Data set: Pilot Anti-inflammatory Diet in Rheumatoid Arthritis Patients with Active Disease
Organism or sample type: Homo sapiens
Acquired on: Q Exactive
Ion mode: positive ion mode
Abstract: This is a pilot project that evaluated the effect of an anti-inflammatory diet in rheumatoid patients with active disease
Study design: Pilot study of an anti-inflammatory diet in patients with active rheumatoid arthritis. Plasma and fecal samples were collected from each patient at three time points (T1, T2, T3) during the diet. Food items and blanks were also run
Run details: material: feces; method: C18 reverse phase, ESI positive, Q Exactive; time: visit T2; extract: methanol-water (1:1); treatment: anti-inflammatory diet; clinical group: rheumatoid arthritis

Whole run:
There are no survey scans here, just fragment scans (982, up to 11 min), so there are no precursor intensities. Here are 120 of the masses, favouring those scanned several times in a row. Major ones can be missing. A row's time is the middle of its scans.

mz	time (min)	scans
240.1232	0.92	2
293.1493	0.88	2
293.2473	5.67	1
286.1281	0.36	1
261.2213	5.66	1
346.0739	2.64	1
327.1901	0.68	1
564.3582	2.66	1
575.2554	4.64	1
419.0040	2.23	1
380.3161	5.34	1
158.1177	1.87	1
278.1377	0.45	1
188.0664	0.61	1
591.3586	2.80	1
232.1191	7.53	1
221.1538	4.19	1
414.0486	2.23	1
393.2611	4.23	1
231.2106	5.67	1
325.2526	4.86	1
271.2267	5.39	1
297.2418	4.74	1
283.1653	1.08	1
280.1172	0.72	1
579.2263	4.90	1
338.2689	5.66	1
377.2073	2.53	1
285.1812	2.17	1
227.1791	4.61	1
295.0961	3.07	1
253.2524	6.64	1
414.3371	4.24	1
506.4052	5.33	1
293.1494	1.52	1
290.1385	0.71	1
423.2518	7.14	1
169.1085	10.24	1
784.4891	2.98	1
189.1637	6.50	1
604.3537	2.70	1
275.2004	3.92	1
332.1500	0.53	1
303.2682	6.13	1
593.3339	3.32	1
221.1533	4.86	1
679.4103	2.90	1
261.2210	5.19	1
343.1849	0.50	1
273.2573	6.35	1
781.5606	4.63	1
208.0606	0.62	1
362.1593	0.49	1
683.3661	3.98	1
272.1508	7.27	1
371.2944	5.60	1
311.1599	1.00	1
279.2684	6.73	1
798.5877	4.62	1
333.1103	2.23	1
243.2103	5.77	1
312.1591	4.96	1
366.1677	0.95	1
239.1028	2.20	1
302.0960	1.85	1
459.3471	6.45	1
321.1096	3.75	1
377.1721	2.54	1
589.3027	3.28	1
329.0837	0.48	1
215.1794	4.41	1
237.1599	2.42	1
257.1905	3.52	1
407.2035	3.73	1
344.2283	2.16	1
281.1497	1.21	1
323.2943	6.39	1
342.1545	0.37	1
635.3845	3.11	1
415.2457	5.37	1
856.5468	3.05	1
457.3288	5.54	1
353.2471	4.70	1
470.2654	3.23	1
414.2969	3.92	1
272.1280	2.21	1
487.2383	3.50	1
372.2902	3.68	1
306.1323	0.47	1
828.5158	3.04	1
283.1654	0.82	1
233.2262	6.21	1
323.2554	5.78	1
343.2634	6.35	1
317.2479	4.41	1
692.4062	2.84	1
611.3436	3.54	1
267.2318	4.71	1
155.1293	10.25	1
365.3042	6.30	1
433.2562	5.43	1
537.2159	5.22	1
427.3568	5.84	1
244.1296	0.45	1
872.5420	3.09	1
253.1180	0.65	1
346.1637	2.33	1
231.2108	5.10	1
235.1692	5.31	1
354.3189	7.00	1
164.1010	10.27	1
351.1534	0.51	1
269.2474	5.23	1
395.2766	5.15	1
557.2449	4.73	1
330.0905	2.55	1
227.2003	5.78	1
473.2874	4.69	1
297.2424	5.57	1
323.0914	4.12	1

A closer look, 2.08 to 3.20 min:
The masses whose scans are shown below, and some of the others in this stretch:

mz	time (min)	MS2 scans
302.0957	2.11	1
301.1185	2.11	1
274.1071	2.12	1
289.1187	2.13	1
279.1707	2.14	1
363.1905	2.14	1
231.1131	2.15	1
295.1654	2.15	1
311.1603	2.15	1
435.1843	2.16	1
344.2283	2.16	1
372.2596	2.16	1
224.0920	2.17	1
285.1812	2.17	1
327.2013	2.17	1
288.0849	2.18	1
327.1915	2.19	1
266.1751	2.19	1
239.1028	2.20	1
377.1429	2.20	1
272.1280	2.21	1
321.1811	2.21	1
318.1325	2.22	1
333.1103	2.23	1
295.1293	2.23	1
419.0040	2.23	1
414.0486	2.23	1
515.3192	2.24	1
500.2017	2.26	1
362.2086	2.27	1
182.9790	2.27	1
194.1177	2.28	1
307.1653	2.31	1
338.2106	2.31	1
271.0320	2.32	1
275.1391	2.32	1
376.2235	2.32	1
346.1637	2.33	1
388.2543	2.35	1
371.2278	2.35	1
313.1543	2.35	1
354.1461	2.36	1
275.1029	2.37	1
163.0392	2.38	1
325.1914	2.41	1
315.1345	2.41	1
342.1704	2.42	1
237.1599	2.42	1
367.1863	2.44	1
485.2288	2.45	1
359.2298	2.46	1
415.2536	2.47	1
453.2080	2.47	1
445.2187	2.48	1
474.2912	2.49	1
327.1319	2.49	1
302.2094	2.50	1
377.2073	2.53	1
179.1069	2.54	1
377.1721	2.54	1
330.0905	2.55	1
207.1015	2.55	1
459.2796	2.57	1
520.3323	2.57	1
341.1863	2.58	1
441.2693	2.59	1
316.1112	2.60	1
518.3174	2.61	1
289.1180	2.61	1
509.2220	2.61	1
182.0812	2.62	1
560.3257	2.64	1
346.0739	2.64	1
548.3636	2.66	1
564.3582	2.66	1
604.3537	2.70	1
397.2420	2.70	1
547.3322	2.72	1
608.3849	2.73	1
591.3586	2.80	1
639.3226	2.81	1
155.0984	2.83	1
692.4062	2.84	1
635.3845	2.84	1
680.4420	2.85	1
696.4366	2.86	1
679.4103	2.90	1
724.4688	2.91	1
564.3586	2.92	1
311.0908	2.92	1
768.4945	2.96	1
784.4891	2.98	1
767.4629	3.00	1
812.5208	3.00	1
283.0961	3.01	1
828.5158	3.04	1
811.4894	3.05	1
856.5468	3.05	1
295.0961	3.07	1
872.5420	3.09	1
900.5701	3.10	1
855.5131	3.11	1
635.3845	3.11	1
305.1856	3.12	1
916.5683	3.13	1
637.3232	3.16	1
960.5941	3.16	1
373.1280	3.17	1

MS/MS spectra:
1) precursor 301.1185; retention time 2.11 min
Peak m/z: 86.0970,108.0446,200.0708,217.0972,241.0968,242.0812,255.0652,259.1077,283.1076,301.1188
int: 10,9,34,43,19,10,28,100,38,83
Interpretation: Ion formula C16H17N2O4+; adduct and structure open. Class: Benzene and substituted derivatives.
Peak formulas, by exact mass:
m/z 108.0446 C6H6NO+
m/z 200.0708 C12H10NO2+
m/z 217.0972 C12H13N2O2+ loss of C4H4O2
m/z 241.0968 C14H13N2O2+ loss of C2H4O2
m/z 242.0812 C14H12NO3+ loss of C2H5NO
m/z 255.0652 C15H11O4+ loss of CH6N2
m/z 259.1077 C14H15N2O3+ loss of C2H2O
m/z 283.1076 C16H15N2O3+ loss of H2O
m/z 301.1188 precursor

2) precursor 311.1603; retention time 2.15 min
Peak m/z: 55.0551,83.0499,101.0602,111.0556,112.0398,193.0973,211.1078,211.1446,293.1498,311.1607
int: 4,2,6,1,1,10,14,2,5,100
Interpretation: Best ion formula, uncertain: C15H23N2O5+.
Peak formulas, by exact mass:
m/z 55.0551 C4H7+
m/z 83.0499 C5H7O+
m/z 101.0602 C5H9O2+
m/z 111.0556 C5H7N2O+
m/z 112.0398 C5H6NO2+
m/z 193.0973 C10H13N2O2+
m/z 211.1078 C10H15N2O3+
m/z 211.1446 C11H19N2O2+
m/z 293.1498 C15H21N2O4+ loss of H2O
m/z 311.1607 precursor
Chance of each structure for C15H22N2O5 [M+H]+:
31% 5-[[3-(4-carboxybutoxy)-2-pyridinyl]amino]pentanoic acid, O=C(O)CCCCNc1ncccc1OCCCCC(=O)O
3% O=C(O)CCCCN(CCCCC(=O)O)c1ncccc1O (in silico)
66% other

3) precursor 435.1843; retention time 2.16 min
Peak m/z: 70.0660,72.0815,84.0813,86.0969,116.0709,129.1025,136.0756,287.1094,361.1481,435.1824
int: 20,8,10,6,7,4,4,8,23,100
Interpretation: Low-mass fragments fit 129.1025 C6H13N2O+, 116.0709 C5H10NO2+, 86.0969 C5H12N+, 84.0813 C5H10N+, 72.0815 C4H10N+.

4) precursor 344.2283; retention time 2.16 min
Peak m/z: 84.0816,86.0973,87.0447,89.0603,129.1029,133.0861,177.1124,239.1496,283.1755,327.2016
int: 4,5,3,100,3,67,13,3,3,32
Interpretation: Best structure, with high confidence: heptaethylene glycol, OCCOCCOCCOCCOCCOCCOCCO (C14H30O8, [M+NH4]+). Class: Organooxygen compounds.
Peak formulas, by exact mass:
m/z 89.0603 C4H9O2+ from *CCOCCO
m/z 133.0861 C6H13O3+ from *CCOCCOCCO
m/z 177.1124 C8H17O4+ from *CCOCCOCCOCCO
m/z 327.2016 C14H31O8+ loss of NH3
Chance of each structure for C14H30O8 [M+NH4]+:
95% heptaethylene glycol, OCCOCCOCCOCCOCCOCCOCCO
5% other

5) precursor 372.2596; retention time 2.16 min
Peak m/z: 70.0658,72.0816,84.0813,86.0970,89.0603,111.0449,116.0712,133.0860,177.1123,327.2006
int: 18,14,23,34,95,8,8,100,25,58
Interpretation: Best ion formula, uncertain: C16H38NO8+. Class: Organooxygen compounds.
Peak formulas, by exact mass:
m/z 89.0603 C4H9O2+
m/z 111.0449 C6H7O2+
m/z 133.0860 C6H13O3+
m/z 177.1123 C8H17O4+

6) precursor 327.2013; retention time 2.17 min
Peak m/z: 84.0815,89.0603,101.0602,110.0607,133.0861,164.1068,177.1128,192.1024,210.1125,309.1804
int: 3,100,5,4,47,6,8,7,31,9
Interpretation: Elutes with scan 4, and together they fit one molecule, C14H30O8, as [M+NH4]+ there and [M+H]+ here. Without that clue: Low-mass fragments fit 133.0861 C6H13O3+, 101.0602 C5H9O2+, 89.0603 C4H9O2+.

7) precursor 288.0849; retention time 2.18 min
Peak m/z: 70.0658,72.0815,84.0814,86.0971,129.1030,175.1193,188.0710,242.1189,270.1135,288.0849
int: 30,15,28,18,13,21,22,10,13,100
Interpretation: Low-mass fragments fit 129.1030 C6H13N2O+, 86.0971 C5H12N+, 84.0814 C5H10N+, 72.0815 C4H10N+, 70.0658 C4H8N+.

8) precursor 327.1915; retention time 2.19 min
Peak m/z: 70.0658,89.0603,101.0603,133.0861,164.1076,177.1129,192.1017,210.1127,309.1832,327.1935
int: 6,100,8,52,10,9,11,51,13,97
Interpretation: Likely formula C16H26N2O5 ([M+H]+, ion C16H27N2O5+).
Peak formulas, by exact mass:
m/z 70.0658 C4H8N+
m/z 89.0603 C4H9O2+
m/z 101.0603 C5H9O2+
m/z 133.0861 C6H13O3+
m/z 164.1076 C10H14NO+
m/z 177.1129 C8H17O4+
m/z 192.1017 C11H14NO2+
m/z 210.1127 C11H16NO3+
m/z 327.1935 precursor

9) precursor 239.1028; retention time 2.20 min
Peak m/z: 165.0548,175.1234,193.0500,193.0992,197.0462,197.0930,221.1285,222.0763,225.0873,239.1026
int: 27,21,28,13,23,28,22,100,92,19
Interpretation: Likely formula C11H14N2O4 ([M+H]+, ion C11H15N2O4+).
Peak formulas, by exact mass:
m/z 165.0548 C9H9O3+ loss of C2H6N2O
m/z 193.0500 C10H9O4+ loss of CH6N2
m/z 197.0930 C9H13N2O3+ loss of C2H2O
m/z 222.0763 C11H12NO4+ loss of NH3
m/z 225.0873 C10H13N2O4+ loss of CH2
m/z 239.1026 precursor
Chance of each structure for C11H14N2O4 [M+H]+:
24% CC(C)C(NC(=O)c1ccc[nH]c1=O)C(=O)O
76% other

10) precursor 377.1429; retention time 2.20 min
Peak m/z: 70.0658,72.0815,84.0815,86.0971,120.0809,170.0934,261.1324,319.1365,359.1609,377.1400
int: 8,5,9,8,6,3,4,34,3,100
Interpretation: Low-mass fragments fit 120.0809 C8H10N+, 86.0971 C5H12N+, 84.0815 C5H10N+, 72.0815 C4H10N+, 70.0658 C4H8N+.

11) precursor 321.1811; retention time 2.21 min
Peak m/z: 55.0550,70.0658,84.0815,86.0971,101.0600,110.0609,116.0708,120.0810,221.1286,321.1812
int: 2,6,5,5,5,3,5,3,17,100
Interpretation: Best ion formula, uncertain: C17H25N2O4+. Another ion of the same compound would help confirm this.
Peak formulas, by exact mass:
m/z 55.0550 C4H7+
m/z 70.0658 C4H8N+
m/z 84.0815 C5H10N+
m/z 86.0971 C5H12N+
m/z 101.0600 C5H9O2+
m/z 110.0609 C6H8NO+
m/z 116.0708 C5H10NO2+
m/z 120.0810 C8H10N+
m/z 221.1286 C12H17N2O2+
m/z 321.1812 precursor

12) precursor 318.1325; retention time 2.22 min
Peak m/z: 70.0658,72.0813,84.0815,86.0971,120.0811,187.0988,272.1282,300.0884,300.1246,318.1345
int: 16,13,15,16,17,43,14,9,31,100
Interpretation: Mass differences fit CH2O2 to 272.1282. Low-mass fragments fit 120.0811 C8H10N+, 86.0971 C5H12N+, 84.0815 C5H10N+, 72.0813 C4H10N+, 70.0658 C4H8N+.

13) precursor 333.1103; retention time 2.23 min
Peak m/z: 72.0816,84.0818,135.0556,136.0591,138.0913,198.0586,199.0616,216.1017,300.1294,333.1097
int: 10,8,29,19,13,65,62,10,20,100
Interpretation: Low-mass fragments fit 138.0913 C8H12NO+, 72.0816 C4H10N+.

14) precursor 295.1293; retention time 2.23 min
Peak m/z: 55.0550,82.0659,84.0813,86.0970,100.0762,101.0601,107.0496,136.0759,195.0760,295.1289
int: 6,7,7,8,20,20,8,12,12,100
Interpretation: Best ion formula, uncertain: C14H19N2O5+.
Peak formulas, by exact mass:
m/z 55.0550 C4H7+
m/z 82.0659 C5H8N+
m/z 84.0813 C5H10N+
m/z 86.0970 C5H12N+
m/z 100.0762 C5H10NO+
m/z 101.0601 C5H9O2+
m/z 107.0496 C7H7O+
m/z 136.0759 C8H10NO+
m/z 195.0760 C9H11N2O3+
m/z 295.1289 precursor

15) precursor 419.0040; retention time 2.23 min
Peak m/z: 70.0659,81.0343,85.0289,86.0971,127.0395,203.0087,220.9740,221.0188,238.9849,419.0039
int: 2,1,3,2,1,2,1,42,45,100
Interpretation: Neutral formula C12H19Cl3O8 ([M+Na]+); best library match Sucralose, SMILES OCC1OC(OC2(CCl)OC(CCl)C(O)C2O)C(O)C(O)C1Cl. A positional isomer or stereoisomer could give the same spectrum.
Peak formulas, by exact mass:
m/z 81.0343 C5H5O+
m/z 85.0289 C4H5O2+
m/z 127.0395 C6H7O3+
m/z 203.0087 C6H9ClNaO4+
m/z 220.9740 C6H8Cl2NaO3+
m/z 221.0188 C6H11ClNaO5+
m/z 238.9849 C6H10Cl2NaO4+
m/z 419.0039 precursor

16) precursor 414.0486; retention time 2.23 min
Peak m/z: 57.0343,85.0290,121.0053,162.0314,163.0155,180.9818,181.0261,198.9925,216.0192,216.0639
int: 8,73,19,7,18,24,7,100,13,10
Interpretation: Elutes with scan 15, and together they fit one molecule, C12H19Cl3O8, as [M+Na]+ there and [M+NH4]+ here. Level 3: C12H19Cl3O8 | [M+NH4]+ | Sucralose or isomer | OCC1OC(OC2(CCl)OC(CCl)C(O)C2O)C(O)C(O)C1Cl. Class: Organooxygen compounds.
Peak formulas, by exact mass:
m/z 85.0290 C4H5O2+
m/z 121.0053 C4H6ClO2+
m/z 162.0314 C6H9ClNO2+
m/z 163.0155 C6H8ClO3+
m/z 180.9818 C6H7Cl2O2+
m/z 198.9925 C6H9Cl2O3+

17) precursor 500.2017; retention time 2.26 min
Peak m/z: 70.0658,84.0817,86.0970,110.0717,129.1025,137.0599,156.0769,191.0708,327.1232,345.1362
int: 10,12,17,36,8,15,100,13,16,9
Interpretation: Low-mass fragments fit 156.0769 C6H10N3O2+, 129.1025 C6H13N2O+, 110.0717 C5H8N3+, 86.0970 C5H12N+, 70.0658 C4H8N+.

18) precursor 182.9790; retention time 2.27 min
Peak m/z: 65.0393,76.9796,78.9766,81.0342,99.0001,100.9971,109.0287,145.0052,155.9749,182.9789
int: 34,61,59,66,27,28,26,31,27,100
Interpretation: No annotation.

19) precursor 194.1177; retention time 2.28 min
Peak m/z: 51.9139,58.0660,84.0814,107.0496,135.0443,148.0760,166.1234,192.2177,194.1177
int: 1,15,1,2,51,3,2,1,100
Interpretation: Tentatively (4-carboxyphenyl)methyl-trimethylazanium, C[N+](C)(C)Cc1ccc(C(=O)O)cc1 (C11H16NO2, [M]+).
Peak formulas, by exact mass:
m/z 58.0660 C3H8N+
m/z 107.0496 C7H7O+ loss of C4H9NO
m/z 135.0443 C8H7O2+ loss of C3H9N
m/z 148.0760 C9H10NO+ loss of C2H6O
m/z 194.1177 precursor
Chance of each structure for C11H16NO2 [M]+:
57% (4-carboxyphenyl)methyl-trimethylazanium, C[N+](C)(C)Cc1ccc(C(=O)O)cc1
6% (3-carboxyphenyl)methyl-trimethylazanium, C[N+](C)(C)Cc1cccc(C(=O)O)c1
37% other

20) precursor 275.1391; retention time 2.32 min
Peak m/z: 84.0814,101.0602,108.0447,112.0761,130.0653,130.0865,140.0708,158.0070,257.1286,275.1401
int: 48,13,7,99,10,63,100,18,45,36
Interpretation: Ion formula C15H19N2O3+; adduct and structure open.
Peak formulas, by exact mass:
m/z 84.0814 C5H10N+
m/z 101.0602 C5H9O2+
m/z 108.0447 C6H6NO+
m/z 112.0761 C6H10NO+
m/z 130.0653 C9H8N+
m/z 130.0865 C6H12NO2+
m/z 140.0708 C7H10NO2+
m/z 257.1286 C15H17N2O2+ loss of H2O
m/z 275.1401 precursor

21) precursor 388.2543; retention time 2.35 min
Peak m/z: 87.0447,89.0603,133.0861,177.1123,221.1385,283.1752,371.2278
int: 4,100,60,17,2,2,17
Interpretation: Best structure, with high confidence: Octaethylene glycol, OCCOCCOCCOCCOCCOCCOCCOCCO (C16H34O9, [M+NH4]+).
Peak formulas, by exact mass:
m/z 87.0447 C4H7O2+
m/z 89.0603 C4H9O2+ from *CCOCCO
m/z 133.0861 C6H13O3+ from *CCOCCOCCO
m/z 177.1123 C8H17O4+ from *CCOCCOCCOCCO
m/z 371.2278 C16H35O9+ loss of NH3
Chance of each structure for C16H34O9 [M+NH4]+:
91% Octaethylene glycol, OCCOCCOCCOCCOCCOCCOCCOCCO
9% other

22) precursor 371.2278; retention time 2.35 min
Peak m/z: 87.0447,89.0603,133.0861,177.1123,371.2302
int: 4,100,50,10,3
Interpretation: Appears at about the same time as scan 21, and the two masses fit one molecule, C16H34O9, as [M+NH4]+ there and [M+H]+ here. So this ion is probably C16H35O9+.
Peak formulas, by exact mass:
m/z 89.0603 C4H9O2+
m/z 133.0861 C6H13O3+
m/z 177.1123 C8H17O4+
m/z 371.2302 precursor

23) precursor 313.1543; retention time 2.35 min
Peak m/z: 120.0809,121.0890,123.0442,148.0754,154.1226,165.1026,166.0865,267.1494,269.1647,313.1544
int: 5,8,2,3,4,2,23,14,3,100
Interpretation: Likely formula C18H20N2O3 ([M+H]+, ion C18H21N2O3+). Class: Carboxylic acids and derivatives.
Peak formulas, by exact mass:
m/z 120.0809 C8H10N+
m/z 121.0890 C8H11N+•
m/z 123.0442 C7H7O2+
m/z 148.0754 C9H10NO+
m/z 154.1226 C9H16NO+
m/z 165.1026 C9H13N2O+
m/z 166.0865 C9H12NO2+
m/z 267.1494 C17H19N2O+ loss of CH2O2
m/z 269.1647 C17H21N2O+ loss of CO2
m/z 313.1544 precursor
Chance of each structure for C18H20N2O3 [M+H]+:
24% Phe-Phe, NC(Cc1ccccc1)C(=O)NC(Cc1ccccc1)C(=O)O
76% other

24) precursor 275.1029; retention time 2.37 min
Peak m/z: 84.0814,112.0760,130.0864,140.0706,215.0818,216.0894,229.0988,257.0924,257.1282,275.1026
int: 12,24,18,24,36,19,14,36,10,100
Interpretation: Likely formula C14H14N2O4 ([M+H]+, ion C14H15N2O4+).
Peak formulas, by exact mass:
m/z 84.0814 C5H10N+
m/z 112.0760 C6H10NO+
m/z 140.0706 C7H10NO2+
m/z 215.0818 C12H11N2O2+ loss of C2H4O2
m/z 216.0894 C12H12N2O2+•
m/z 257.0924 C14H13N2O3+ loss of H2O
m/z 275.1026 precursor

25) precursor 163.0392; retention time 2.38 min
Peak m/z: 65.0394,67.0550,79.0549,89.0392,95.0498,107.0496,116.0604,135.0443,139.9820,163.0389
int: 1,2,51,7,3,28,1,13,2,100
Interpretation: Ion formula C9H7O3+; adduct and structure open.
Peak formulas, by exact mass:
m/z 79.0549 C6H7+ loss of C3O3
m/z 89.0392 C7H5+ loss of C2H2O3
m/z 107.0496 C7H7O+ loss of C2O2
m/z 135.0443 C8H7O2+ loss of CO
m/z 163.0389 precursor

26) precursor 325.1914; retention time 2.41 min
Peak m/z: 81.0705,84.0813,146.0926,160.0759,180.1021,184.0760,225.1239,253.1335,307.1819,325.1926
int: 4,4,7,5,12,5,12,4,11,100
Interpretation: Mass differences fit H2O to 307.1819. Low-mass fragments fit 146.0926 C5H12N3O2+, 84.0813 C5H10N+, 81.0705 C6H9+.

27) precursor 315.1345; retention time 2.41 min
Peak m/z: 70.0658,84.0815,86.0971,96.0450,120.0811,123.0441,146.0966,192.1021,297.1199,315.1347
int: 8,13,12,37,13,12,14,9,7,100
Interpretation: Ion formula C17H19N2O4+; adduct and structure open.
Peak formulas, by exact mass:
m/z 70.0658 C4H8N+
m/z 84.0815 C5H10N+
m/z 86.0971 C5H12N+
m/z 96.0450 C5H6NO+
m/z 120.0811 C8H10N+
m/z 123.0441 C7H7O2+
m/z 146.0966 C10H12N+
m/z 192.1021 C11H14NO2+
m/z 315.1347 precursor
Chance of each structure for C17H19N2O4 [M]+:
20% CC(C(=O)NC(Cc1ccccc1)C(=O)O)[n+]1cccc(O)c1 (in silico)
80% other

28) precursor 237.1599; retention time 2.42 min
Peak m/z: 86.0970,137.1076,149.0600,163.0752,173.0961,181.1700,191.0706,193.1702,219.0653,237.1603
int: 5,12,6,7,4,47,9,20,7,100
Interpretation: Best ion formula, uncertain: C13H21N2O2+.
Peak formulas, by exact mass:
m/z 86.0970 C5H12N+
m/z 137.1076 C8H13N2+
m/z 149.0600 C9H9O2+ loss of C4H12N2
m/z 163.0752 C10H11O2+ loss of C3H10N2
m/z 173.0961 C12H13O+
m/z 181.1700 C11H21N2+ loss of C2O2
m/z 193.1702 C12H21N2+ loss of CO2
m/z 237.1603 precursor

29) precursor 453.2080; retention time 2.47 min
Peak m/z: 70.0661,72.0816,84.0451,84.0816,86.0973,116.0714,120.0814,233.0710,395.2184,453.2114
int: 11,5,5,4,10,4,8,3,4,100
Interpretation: Low-mass fragments fit 120.0814 C8H10N+, 116.0714 C5H10NO2+, 84.0816 C5H10N+, 84.0451 C4H6NO+, 72.0816 C4H10N+.

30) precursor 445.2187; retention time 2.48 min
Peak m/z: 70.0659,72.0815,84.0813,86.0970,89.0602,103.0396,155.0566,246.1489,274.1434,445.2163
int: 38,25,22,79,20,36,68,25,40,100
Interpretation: Low-mass fragments fit 103.0396 C4H7O3+, 89.0602 C4H9O2+, 86.0970 C5H12N+, 84.0813 C5H10N+, 72.0815 C4H10N+.

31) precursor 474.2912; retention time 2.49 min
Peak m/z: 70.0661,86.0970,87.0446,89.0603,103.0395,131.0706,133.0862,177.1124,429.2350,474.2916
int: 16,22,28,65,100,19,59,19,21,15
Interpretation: Ion formula C20H44NO11+; adduct and structure open.
Peak formulas, by exact mass:
m/z 87.0446 C4H7O2+
m/z 89.0603 C4H9O2+
m/z 103.0395 C4H7O3+
m/z 131.0706 C6H11O3+
m/z 133.0862 C6H13O3+
m/z 177.1124 C8H17O4+
m/z 429.2350 C18H37O11+ loss of C2H7N
m/z 474.2916 precursor

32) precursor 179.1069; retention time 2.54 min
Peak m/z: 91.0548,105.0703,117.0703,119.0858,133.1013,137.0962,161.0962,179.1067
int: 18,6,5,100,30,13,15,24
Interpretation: Ion formula C11H15O2+; adduct and structure open.
Peak formulas, by exact mass:
m/z 91.0548 C7H7+ loss of C4H8O2
m/z 105.0703 C8H9+ loss of C3H6O2
m/z 117.0703 C9H9+ loss of C2H6O2
m/z 119.0858 C9H11+ loss of C2H4O2
m/z 133.1013 C10H13+ loss of CH2O2
m/z 137.0962 C9H13O+ loss of C2H2O
m/z 161.0962 C11H13O+ loss of H2O
m/z 179.1067 precursor

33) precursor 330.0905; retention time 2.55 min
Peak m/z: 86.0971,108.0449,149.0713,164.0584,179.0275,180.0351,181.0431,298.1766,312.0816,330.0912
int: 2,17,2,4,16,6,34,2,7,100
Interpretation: Likely formula C16H15N3O3S ([M+H]+, ion C16H16N3O3S+).
Peak formulas, by exact mass:
m/z 108.0449 C6H6NO+
m/z 149.0713 C8H9N2O+
m/z 164.0584 C8H8N2O2+•
m/z 179.0275 C8H7N2OS+
m/z 180.0351 C8H8N2OS+•
m/z 181.0431 C8H9N2OS+
m/z 312.0816 C16H14N3O2S+ loss of H2O
m/z 330.0912 precursor

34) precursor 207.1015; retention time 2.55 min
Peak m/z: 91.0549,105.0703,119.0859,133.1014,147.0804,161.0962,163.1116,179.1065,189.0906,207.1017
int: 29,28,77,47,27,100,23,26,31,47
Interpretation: Ion formula C12H15O3+; adduct and structure open.
Peak formulas, by exact mass:
m/z 91.0549 C7H7+
m/z 105.0703 C8H9+
m/z 119.0859 C9H11+ loss of C3H4O3
m/z 133.1014 C10H13+ loss of C2H2O3
m/z 147.0804 C10H11O+ loss of C2H4O2
m/z 161.0962 C11H13O+ loss of CH2O2
m/z 163.1116 C11H15O+ loss of CO2
m/z 179.1065 C11H15O2+ loss of CO
m/z 189.0906 C12H13O2+ loss of H2O
m/z 207.1017 precursor

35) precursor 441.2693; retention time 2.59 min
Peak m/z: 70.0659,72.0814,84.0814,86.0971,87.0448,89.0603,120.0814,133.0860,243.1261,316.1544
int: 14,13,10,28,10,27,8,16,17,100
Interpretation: Low-mass fragments fit 133.0860 C6H13O3+, 120.0814 C8H10N+, 89.0603 C4H9O2+, 87.0448 C4H7O2+, 86.0971 C5H12N+, 84.0814 C5H10N+, 72.0814 C4H10N+, 70.0659 C4H8N+.

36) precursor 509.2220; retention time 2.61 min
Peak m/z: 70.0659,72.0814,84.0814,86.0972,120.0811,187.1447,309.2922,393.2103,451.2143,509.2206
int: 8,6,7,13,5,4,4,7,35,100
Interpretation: Low-mass fragments fit 120.0811 C8H10N+, 86.0972 C5H12N+, 84.0814 C5H10N+, 72.0814 C4H10N+, 70.0659 C4H8N+.

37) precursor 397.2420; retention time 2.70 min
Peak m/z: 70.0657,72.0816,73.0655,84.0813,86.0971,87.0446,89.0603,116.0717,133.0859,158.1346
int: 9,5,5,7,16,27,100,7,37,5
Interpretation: Low-mass fragments fit 133.0859 C6H13O3+, 89.0603 C4H9O2+, 87.0446 C4H7O2+, 86.0971 C5H12N+, 84.0813 C5H10N+, 70.0657 C4H8N+.

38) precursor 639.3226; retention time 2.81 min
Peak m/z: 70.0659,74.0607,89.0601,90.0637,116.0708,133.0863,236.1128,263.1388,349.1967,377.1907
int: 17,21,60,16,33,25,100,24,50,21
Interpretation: Likely formula C30H46N4O11 ([M+H]+, ion C30H47N4O11+).
Peak formulas, by exact mass:
m/z 70.0659 C4H8N+
m/z 74.0607 C3H8NO+
m/z 89.0601 C4H9O2+
m/z 116.0708 C5H10NO2+
m/z 133.0863 C6H13O3+
m/z 236.1128 C9H18NO6+
m/z 263.1388 C14H19N2O3+
Chance of each structure for C30H46N4O11 [M+H]+:
12% CCC(C)C(NC(=O)C(NCC(=O)C(O)C(O)C(O)CO)C(C)O)C(=O)NC(Cc1ccccc1)C(=O)N1CCCC1C(=O)O (in silico)
8% CC(C)CC(NC(=O)C(NCC(=O)C(O)C(O)C(O)CO)C(C)O)C(=O)NC(Cc1ccccc1)C(=O)N1CCCC1C(=O)O (in silico)
80% other

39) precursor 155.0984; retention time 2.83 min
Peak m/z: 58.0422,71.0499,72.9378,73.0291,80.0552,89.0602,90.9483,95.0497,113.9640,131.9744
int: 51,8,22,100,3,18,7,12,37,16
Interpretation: Not annotated.

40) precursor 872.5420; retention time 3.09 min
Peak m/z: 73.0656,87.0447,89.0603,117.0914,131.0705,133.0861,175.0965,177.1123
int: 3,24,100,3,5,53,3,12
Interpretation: [M+NH4]+ of C38H78O20, probably OCCOCCOCCOCCOCCOCCOCCOCCOCCOCCOCCOCCOCCOCCOCCOCCOCCOCCOCCO. Class: Organooxygen compounds.
Peak formulas, by exact mass:
m/z 87.0447 C4H7O2+
m/z 89.0603 C4H9O2+ from *CCOCCO
m/z 131.0705 C6H11O3+
m/z 133.0861 C6H13O3+ from *CCOCCOCCO
m/z 177.1123 C8H17O4+ from *CCOCCOCCOCCO
Chance of each structure for C38H78O20 [M+NH4]+:
73% OCCOCCOCCOCCOCCOCCOCCOCCOCCOCCOCCOCCOCCOCCOCCOCCOCCOCCOCCO
27% other

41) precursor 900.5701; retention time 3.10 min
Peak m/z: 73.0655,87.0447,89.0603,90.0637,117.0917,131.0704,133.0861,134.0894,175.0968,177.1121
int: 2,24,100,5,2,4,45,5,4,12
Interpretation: Best ion formula, uncertain: C40H86NO20+.
Peak formulas, by exact mass:
m/z 87.0447 C4H7O2+
m/z 89.0603 C4H9O2+
m/z 131.0704 C6H11O3+
m/z 133.0861 C6H13O3+
m/z 177.1121 C8H17O4+

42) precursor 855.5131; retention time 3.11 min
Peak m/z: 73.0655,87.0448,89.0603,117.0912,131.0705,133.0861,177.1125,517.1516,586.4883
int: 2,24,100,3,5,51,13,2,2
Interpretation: Comes out with scan 40, and together they fit one molecule, C38H78O20, as [M+NH4]+ there and [M+H]+ here. That would make the ion C38H79O20+.
Peak formulas, by exact mass:
m/z 87.0448 C4H7O2+
m/z 89.0603 C4H9O2+
m/z 131.0705 C6H11O3+
m/z 133.0861 C6H13O3+
m/z 177.1125 C8H17O4+
Chance of each structure for C38H78O20 [M+H]+:
39% OCCOCCOCCOCCOCCOCCOCCOCCOCCOCCOCCOCCOCCOCCOCCOCCOCCOCCOCCO
61% other

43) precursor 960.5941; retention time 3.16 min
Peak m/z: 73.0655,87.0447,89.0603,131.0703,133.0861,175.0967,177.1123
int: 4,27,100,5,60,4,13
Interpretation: [M+NH4]+ of C42H86O22, probably OCCOCCOCCOCCOCCOCCOCCOCCOCCOCCOCCOCCOCCOCCOCCOCCOCCOCCOCCOCCOCCO.
Peak formulas, by exact mass:
m/z 87.0447 C4H7O2+
m/z 89.0603 C4H9O2+ from *CCOCCO
m/z 131.0703 C6H11O3+
m/z 133.0861 C6H13O3+ from *CCOCCOCCO
m/z 177.1123 C8H17O4+ from *CCOCCOCCOCCO
Chance of each structure for C42H86O22 [M+NH4]+:
77% OCCOCCOCCOCCOCCOCCOCCOCCOCCOCCOCCOCCOCCOCCOCCOCCOCCOCCOCCOCCOCCO
23% other

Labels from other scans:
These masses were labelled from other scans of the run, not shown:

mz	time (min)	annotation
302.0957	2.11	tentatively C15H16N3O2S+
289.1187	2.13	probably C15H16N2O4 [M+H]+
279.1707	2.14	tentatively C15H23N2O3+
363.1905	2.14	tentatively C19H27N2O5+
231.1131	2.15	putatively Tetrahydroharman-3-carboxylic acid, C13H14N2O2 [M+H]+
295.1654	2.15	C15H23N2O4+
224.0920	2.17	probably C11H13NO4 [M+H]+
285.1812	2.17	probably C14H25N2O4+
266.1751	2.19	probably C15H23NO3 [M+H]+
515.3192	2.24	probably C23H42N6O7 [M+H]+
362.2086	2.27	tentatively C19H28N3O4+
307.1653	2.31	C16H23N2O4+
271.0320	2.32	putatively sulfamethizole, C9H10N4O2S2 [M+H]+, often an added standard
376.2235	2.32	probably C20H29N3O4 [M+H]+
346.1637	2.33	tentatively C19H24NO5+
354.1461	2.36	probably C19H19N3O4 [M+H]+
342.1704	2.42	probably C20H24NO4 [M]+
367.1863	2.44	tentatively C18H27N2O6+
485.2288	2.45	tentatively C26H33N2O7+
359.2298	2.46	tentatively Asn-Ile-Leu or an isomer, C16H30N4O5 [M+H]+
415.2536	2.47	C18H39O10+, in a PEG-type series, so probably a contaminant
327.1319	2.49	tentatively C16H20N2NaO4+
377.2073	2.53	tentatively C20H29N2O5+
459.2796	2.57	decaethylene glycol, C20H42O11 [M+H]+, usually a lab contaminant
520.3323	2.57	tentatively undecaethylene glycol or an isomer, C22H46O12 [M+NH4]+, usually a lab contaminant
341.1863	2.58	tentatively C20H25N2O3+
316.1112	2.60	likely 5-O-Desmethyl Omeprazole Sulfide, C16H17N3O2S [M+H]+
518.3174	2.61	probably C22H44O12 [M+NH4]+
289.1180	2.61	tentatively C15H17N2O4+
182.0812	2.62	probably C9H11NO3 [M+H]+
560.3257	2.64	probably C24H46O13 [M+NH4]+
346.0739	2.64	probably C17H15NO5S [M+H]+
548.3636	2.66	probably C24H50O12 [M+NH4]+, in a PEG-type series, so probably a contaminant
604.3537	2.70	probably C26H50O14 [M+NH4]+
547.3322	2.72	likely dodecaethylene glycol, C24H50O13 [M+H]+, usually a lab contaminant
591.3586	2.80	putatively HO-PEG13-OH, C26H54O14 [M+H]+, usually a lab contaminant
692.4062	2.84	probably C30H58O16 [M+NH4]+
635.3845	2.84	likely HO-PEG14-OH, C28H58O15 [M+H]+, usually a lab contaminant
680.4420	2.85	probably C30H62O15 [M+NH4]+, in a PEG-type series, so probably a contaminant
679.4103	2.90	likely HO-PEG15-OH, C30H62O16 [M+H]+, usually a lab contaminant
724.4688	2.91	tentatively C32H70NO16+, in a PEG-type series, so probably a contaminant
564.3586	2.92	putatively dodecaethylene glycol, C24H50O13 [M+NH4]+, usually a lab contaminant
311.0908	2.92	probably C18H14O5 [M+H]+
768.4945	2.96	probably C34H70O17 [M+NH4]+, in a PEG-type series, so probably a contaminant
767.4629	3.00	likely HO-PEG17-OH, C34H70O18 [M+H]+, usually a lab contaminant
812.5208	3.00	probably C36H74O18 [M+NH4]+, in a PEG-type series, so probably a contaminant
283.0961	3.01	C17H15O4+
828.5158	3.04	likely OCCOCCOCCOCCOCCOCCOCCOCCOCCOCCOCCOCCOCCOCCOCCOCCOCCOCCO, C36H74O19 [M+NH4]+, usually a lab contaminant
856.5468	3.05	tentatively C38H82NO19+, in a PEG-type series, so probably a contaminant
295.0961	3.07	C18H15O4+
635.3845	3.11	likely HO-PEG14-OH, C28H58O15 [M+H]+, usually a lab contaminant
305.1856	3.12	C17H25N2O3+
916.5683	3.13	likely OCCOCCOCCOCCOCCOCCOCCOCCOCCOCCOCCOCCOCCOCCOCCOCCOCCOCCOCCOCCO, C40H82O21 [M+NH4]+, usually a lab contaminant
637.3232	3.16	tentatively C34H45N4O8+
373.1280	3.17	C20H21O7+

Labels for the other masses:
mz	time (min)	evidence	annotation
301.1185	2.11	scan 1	C16H17N2O4+
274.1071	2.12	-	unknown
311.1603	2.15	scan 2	tentatively C15H23N2O5+
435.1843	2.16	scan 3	unknown
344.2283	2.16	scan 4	heptaethylene glycol, C14H30O8 [M+NH4]+, usually a lab contaminant
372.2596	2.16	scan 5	tentatively C16H38NO8+, in a PEG-type series, so probably a contaminant
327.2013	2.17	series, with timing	probably [M+H]+ of the molecule that gives 344.2283 (heptaethylene glycol), usually a lab contaminant
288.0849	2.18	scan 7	unknown
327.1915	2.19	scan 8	probably C16H26N2O5 [M+H]+
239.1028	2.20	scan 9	probably C11H14N2O4 [M+H]+
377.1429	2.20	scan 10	unknown
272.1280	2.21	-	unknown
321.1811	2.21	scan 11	tentatively C17H25N2O4+
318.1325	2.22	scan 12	unknown
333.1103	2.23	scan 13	unknown
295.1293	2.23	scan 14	tentatively C14H19N2O5+
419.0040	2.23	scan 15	putatively Sucralose or an isomer, C12H19Cl3O8 [M+Na]+
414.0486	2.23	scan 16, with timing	probably [M+NH4]+ of the molecule that gives 419.0040 (putatively Sucralose or an isomer)
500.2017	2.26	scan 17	unknown
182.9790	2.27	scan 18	unknown
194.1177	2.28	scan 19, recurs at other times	tentatively (4-carboxyphenyl)methyl-trimethylazanium, C11H16NO2 [M]+, usually a lab contaminant (perhaps background, or a peak's tail)
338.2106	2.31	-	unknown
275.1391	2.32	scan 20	C15H19N2O3+
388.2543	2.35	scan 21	Octaethylene glycol, C16H34O9 [M+NH4]+, usually a lab contaminant
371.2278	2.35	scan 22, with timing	probably [M+H]+ of the molecule that gives 388.2543 (Octaethylene glycol), usually a lab contaminant
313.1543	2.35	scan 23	probably C18H20N2O3 [M+H]+
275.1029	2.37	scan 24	probably C14H14N2O4 [M+H]+
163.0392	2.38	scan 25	C9H7O3+
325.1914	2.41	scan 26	unknown
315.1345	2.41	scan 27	C17H19N2O4+
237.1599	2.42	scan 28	tentatively C13H21N2O2+
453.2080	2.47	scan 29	unknown
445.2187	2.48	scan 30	unknown
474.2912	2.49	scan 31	C20H44NO11+
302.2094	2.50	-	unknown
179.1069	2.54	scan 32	C11H15O2+
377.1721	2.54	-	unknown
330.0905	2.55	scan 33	probably C16H15N3O3S [M+H]+
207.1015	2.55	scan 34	C12H15O3+
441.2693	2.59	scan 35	unknown
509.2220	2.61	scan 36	unknown
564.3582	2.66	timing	probably [M+NH4]+ of the molecule that gives 547.3322 (likely dodecaethylene glycol), usually a lab contaminant
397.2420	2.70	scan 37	unknown
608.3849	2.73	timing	probably [M+NH4]+ of the molecule that gives 591.3586 (putatively HO-PEG13-OH), usually a lab contaminant
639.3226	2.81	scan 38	probably C30H46N4O11 [M+H]+
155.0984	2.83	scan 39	unknown
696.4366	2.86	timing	probably [M+NH4]+ of the molecule that gives 679.4103 (likely HO-PEG15-OH), usually a lab contaminant
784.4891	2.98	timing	probably [M+NH4]+ of the molecule that gives 767.4629 (likely HO-PEG17-OH), usually a lab contaminant
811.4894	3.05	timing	probably [M+H]+ of the molecule that gives 828.5158 (C36H74O19), usually a lab contaminant
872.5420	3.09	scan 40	likely OCCOCCOCCOCCOCCOCCOCCOCCOCCOCCOCCOCCOCCOCCOCCOCCOCCOCCOCCO, C38H78O20 [M+NH4]+, usually a lab contaminant
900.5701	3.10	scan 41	tentatively C40H86NO20+, in a PEG-type series, so probably a contaminant
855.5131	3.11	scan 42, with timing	probably [M+H]+ of the molecule that gives 872.5420 (C38H78O20), usually a lab contaminant
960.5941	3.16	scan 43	likely OCCOCCOCCOCCOCCOCCOCCOCCOCCOCCOCCOCCOCCOCCOCCOCCOCCOCCOCCOCCOCCO, C42H86O22 [M+NH4]+, usually a lab contaminant

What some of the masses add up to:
- At 2.16 min, 2 masses probably come from one molecule, heptaethylene glycol (C14H30O8), usually a lab contaminant: 344.2283 [M+NH4]+ and 327.2013 [M+H]+.
- At 2.23 min, 2 masses probably come from one molecule, putatively Sucralose or an isomer (C12H19Cl3O8): 419.0040 [M+Na]+ and 414.0486 [M+NH4]+.
- At 2.35 min, 2 masses probably come from one molecule, Octaethylene glycol (C16H34O9), usually a lab contaminant: 388.2543 [M+NH4]+ and 371.2278 [M+H]+.
- At 2.72 min, 2 masses probably come from one molecule, likely dodecaethylene glycol (C24H50O13), usually a lab contaminant: 547.3322 [M+H]+ and 564.3582 [M+NH4]+.
- At 2.80 min, 2 masses probably come from one molecule, putatively HO-PEG13-OH (C26H54O14), usually a lab contaminant: 591.3586 [M+H]+ and 608.3849 [M+NH4]+.
- At 2.90 min, 2 masses probably come from one molecule, likely HO-PEG15-OH (C30H62O16), usually a lab contaminant: 679.4103 [M+H]+ and 696.4366 [M+NH4]+.
- At 3.00 min, 2 masses probably come from one molecule, likely HO-PEG17-OH (C34H70O18), usually a lab contaminant: 767.4629 [M+H]+ and 784.4891 [M+NH4]+.
- At 3.04 min, 2 masses probably come from one molecule, likely OCCOCCOCCOCCOCCOCCOCCOCCOCCOCCOCCOCCOCCOCCOCCOCCOCCOCCO (C36H74O19), usually a lab contaminant: 828.5158 [M+NH4]+ and 811.4894 [M+H]+.
- At 3.09 min, 2 masses probably come from one molecule, likely OCCOCCOCCOCCOCCOCCOCCOCCOCCOCCOCCOCCOCCOCCOCCOCCOCCOCCOCCO (C38H78O20), usually a lab contaminant: 872.5420 [M+NH4]+ and 855.5131 [M+H]+.